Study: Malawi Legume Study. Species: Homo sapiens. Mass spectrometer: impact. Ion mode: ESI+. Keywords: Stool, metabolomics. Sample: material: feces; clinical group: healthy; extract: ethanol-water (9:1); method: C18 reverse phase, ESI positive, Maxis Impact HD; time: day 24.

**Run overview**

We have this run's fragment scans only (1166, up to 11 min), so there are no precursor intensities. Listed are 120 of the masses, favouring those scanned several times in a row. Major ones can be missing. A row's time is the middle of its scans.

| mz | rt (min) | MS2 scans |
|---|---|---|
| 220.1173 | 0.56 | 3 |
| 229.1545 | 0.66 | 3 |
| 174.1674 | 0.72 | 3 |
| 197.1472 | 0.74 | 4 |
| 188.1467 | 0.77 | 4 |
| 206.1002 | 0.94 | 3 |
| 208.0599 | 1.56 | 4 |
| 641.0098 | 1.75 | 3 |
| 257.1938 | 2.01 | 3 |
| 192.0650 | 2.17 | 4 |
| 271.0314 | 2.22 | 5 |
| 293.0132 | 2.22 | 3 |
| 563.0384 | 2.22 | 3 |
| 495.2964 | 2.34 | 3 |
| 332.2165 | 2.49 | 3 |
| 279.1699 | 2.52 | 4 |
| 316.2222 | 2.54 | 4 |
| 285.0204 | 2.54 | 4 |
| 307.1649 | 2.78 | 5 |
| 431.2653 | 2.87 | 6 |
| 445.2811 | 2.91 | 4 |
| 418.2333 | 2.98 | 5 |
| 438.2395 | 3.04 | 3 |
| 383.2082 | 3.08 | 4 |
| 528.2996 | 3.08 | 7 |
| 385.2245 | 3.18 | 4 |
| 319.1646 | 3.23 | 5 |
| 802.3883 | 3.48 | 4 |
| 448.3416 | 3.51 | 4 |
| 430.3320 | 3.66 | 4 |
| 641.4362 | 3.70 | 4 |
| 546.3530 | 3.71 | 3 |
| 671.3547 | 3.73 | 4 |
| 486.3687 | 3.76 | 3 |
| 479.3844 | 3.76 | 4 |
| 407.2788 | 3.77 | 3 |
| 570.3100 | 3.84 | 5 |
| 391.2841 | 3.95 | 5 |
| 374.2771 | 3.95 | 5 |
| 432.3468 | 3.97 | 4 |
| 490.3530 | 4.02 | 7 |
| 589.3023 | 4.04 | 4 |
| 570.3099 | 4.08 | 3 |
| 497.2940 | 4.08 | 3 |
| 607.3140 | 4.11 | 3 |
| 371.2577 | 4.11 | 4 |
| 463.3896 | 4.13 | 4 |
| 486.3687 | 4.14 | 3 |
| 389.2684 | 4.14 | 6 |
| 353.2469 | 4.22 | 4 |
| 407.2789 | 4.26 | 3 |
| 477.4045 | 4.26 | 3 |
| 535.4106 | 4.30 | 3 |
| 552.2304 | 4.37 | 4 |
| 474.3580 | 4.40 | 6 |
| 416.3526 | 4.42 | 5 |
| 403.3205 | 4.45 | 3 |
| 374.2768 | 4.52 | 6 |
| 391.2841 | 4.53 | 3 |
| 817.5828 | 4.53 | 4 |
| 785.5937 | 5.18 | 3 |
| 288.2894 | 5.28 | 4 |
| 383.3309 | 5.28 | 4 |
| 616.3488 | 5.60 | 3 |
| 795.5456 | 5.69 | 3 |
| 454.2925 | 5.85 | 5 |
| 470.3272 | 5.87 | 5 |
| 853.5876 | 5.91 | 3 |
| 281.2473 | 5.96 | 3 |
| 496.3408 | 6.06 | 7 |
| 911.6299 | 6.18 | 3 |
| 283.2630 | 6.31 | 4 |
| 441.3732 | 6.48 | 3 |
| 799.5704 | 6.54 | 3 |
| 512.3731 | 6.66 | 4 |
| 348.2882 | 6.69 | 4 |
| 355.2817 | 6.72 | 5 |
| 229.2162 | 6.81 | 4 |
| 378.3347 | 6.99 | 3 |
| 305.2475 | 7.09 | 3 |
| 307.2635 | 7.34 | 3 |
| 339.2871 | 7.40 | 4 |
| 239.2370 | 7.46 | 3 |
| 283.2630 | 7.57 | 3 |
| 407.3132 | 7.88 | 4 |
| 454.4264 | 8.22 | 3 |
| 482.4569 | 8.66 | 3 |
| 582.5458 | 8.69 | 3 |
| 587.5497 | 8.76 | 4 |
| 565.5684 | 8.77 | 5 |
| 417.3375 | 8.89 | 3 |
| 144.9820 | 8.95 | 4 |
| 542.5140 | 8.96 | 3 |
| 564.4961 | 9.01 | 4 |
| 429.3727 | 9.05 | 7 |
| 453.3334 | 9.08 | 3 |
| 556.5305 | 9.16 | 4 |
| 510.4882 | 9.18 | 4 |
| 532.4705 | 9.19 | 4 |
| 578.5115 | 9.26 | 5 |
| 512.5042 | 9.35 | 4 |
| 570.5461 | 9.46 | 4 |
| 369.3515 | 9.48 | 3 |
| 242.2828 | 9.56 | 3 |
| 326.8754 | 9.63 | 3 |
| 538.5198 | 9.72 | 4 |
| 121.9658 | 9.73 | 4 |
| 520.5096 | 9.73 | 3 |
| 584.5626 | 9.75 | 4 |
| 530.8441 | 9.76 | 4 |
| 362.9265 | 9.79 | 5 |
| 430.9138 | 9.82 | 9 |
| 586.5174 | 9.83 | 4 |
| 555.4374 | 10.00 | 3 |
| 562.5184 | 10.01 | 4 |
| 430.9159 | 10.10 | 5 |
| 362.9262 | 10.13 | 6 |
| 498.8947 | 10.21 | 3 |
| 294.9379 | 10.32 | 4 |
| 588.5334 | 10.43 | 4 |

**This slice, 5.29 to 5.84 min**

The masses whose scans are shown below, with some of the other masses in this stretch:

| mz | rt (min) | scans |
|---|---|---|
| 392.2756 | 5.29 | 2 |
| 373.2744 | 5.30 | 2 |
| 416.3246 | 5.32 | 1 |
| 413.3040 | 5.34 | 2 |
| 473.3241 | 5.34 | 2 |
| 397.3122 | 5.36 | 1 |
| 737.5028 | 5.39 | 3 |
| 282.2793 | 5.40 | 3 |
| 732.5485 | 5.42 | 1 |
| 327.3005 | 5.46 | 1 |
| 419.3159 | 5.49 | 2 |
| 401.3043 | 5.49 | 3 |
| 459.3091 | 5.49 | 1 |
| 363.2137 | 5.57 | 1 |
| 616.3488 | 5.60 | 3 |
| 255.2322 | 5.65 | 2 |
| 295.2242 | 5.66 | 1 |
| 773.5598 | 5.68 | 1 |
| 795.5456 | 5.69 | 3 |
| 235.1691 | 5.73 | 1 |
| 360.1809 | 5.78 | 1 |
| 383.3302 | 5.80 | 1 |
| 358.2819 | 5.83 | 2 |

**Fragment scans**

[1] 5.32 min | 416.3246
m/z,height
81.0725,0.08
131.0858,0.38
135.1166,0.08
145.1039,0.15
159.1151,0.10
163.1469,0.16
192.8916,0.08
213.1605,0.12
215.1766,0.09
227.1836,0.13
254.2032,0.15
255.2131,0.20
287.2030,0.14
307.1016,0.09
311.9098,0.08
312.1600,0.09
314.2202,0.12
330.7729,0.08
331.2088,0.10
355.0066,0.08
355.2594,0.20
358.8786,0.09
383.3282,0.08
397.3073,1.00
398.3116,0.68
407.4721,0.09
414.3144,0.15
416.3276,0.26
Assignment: Small ions: 135.1166 C10H15+, 131.0858 C10H11+. Formula: undetermined. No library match.

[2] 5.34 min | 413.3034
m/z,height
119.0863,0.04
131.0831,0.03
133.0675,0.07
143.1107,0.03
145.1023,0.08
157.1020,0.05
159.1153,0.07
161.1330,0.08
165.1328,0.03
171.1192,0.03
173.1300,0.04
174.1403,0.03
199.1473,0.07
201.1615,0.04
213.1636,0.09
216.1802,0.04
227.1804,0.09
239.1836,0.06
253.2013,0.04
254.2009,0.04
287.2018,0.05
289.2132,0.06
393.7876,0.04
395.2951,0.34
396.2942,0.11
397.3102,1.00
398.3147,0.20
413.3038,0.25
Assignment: C27H41O3+; most likely C27H44O5 as [M+H-2H2O]+. No structure assigned.

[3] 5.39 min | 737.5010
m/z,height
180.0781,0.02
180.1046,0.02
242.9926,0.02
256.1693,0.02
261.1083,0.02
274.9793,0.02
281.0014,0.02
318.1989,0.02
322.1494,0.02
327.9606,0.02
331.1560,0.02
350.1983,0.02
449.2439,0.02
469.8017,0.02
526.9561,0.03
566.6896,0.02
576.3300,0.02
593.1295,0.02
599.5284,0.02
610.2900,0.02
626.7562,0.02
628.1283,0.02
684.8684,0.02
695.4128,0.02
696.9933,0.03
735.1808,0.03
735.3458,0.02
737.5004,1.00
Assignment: Tentative composition C36H74NaO13+. Another ion of the same compound would help confirm this.

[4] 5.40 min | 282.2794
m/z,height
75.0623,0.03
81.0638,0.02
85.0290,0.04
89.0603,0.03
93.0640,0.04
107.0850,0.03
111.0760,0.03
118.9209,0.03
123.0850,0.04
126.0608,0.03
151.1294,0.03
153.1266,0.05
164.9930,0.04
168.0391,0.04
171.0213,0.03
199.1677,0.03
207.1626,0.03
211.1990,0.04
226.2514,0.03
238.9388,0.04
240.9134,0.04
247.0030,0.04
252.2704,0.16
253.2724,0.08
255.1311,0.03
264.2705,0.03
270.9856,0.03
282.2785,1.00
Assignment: Tentative composition C18H36NO+.

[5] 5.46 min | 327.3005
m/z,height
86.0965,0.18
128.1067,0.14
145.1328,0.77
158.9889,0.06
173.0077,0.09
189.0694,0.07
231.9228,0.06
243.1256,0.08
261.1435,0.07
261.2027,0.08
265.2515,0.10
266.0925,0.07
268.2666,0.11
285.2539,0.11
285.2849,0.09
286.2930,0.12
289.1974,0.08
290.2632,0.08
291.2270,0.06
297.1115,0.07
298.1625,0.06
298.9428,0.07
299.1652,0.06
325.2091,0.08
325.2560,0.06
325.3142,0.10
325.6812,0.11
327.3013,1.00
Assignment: C19H39N2O2+; most likely C19H38N2O2 as [M+H]+. No structure assigned. Estimated probability 0.74.
Candidates for C19H38N2O2 [M+H]+, with the chance of each: CCCCCCCCCCCC(=O)NCCCCCNC(C)=O (in silico) (11%); something else (89%)
Peaks: 327.3013 = C19H39N2O2+ (precursor); 285.2539 = C16H33N2O2+ loss of C3H6; 145.1328 = C7H17N2O+; 128.1067 = C7H14NO+; 86.0965 = C5H12N+

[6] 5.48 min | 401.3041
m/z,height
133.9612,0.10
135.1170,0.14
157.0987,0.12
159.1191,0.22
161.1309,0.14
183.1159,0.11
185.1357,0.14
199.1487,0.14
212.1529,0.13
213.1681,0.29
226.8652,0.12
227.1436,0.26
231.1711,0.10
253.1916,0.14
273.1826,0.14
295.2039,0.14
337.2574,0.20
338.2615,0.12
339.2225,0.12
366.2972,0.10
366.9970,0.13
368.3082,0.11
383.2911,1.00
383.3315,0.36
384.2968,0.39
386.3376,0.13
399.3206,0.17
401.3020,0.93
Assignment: Small ions: 135.1170 C10H15+. Formula: undetermined. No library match.

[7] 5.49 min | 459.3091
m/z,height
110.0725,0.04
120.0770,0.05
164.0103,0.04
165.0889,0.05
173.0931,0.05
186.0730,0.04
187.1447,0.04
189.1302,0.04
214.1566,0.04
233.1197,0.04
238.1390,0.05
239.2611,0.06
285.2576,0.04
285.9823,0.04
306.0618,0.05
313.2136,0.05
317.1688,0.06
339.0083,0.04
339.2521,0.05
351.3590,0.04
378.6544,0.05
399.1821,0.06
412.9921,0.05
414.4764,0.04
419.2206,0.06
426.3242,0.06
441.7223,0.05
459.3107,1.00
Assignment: Tentative composition C26H44NaO5+. Another ion of the same compound would help confirm this.

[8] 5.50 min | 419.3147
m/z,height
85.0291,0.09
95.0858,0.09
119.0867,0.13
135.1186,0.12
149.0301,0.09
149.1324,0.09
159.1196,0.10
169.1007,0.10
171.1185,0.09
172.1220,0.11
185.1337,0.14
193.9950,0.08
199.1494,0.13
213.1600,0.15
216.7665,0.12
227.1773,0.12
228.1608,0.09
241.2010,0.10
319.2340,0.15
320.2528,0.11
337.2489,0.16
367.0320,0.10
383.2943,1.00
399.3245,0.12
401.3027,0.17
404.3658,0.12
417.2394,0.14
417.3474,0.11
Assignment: C26H43O4+; most likely C26H42O4 as [M+H]+. No structure assigned.

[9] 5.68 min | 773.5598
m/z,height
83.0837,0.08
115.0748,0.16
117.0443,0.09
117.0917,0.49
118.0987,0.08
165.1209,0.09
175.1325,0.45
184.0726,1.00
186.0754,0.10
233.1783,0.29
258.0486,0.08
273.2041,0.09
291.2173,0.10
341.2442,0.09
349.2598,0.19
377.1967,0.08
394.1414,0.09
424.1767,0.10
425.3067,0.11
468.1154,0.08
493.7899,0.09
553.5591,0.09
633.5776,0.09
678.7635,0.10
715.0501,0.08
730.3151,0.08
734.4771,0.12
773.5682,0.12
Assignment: Small ions: 117.0917 C6H13O2+, 117.0443 C7H5N2+. Formula: undetermined. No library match.

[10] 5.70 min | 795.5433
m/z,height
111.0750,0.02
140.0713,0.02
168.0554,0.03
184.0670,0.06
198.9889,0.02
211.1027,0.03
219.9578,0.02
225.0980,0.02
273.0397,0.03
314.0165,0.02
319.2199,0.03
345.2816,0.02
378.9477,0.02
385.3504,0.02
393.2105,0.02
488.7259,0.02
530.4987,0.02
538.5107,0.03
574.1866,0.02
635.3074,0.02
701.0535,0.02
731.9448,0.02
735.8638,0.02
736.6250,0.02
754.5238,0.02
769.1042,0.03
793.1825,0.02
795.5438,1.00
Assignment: Tentative composition C39H80NaO14+. Another ion of the same compound would help confirm this.

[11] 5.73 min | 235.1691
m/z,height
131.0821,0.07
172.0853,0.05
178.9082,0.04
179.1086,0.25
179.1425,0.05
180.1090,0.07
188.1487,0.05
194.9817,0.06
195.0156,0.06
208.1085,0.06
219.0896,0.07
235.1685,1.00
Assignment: Tentative composition C15H23O2+. A better scan would help confirm this.

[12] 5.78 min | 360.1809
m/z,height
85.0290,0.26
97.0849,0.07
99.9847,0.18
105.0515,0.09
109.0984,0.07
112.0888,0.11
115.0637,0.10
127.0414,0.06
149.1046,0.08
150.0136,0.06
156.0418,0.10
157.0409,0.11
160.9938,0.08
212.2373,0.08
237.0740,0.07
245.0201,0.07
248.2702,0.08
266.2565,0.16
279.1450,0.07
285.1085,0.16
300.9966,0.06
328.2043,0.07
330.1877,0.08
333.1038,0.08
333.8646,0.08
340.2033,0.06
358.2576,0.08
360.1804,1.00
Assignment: Tentative composition C20H26NO5+.

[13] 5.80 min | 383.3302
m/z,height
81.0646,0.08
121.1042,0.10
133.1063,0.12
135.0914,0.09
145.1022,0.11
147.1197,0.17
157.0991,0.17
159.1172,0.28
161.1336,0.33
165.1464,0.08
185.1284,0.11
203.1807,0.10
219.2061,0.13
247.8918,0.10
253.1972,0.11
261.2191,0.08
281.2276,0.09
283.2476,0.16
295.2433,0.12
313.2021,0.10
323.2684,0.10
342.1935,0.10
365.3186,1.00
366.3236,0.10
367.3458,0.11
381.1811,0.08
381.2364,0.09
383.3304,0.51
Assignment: Tentative composition C27H43O+.

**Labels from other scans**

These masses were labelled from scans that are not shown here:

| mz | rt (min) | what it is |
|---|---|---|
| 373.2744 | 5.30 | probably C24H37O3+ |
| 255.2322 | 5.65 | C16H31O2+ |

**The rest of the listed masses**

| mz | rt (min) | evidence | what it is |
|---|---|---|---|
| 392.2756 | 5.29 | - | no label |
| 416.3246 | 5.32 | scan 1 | no label |
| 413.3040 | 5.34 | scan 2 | probably C27H44O5 [M+H-2H2O]+ |
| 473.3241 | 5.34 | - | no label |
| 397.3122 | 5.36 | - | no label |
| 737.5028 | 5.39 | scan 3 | tentatively C36H74NaO13+ |
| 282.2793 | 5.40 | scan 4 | tentatively C18H36NO+ |
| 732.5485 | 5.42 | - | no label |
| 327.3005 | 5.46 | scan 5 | probably C19H38N2O2 [M+H]+ |
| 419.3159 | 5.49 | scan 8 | probably C26H42O4 [M+H]+ |
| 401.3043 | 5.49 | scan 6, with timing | probably [M+H-H2O]+ of the molecule that gives 419.3159 (C26H42O4) |
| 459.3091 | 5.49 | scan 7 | tentatively C26H44NaO5+ |
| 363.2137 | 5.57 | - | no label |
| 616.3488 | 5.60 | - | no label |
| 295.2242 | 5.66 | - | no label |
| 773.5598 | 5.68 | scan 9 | no label |
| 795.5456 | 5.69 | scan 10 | tentatively C39H80NaO14+ |
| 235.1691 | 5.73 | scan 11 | tentatively C15H23O2+ |
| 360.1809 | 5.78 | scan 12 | tentatively C20H26NO5+ |
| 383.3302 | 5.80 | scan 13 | tentatively C27H43O+ |
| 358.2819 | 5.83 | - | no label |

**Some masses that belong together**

- At 5.49 min, 2 masses probably come from one molecule, C26H42O4: 419.3159 [M+H]+ and 401.3043 [M+H-H2O]+.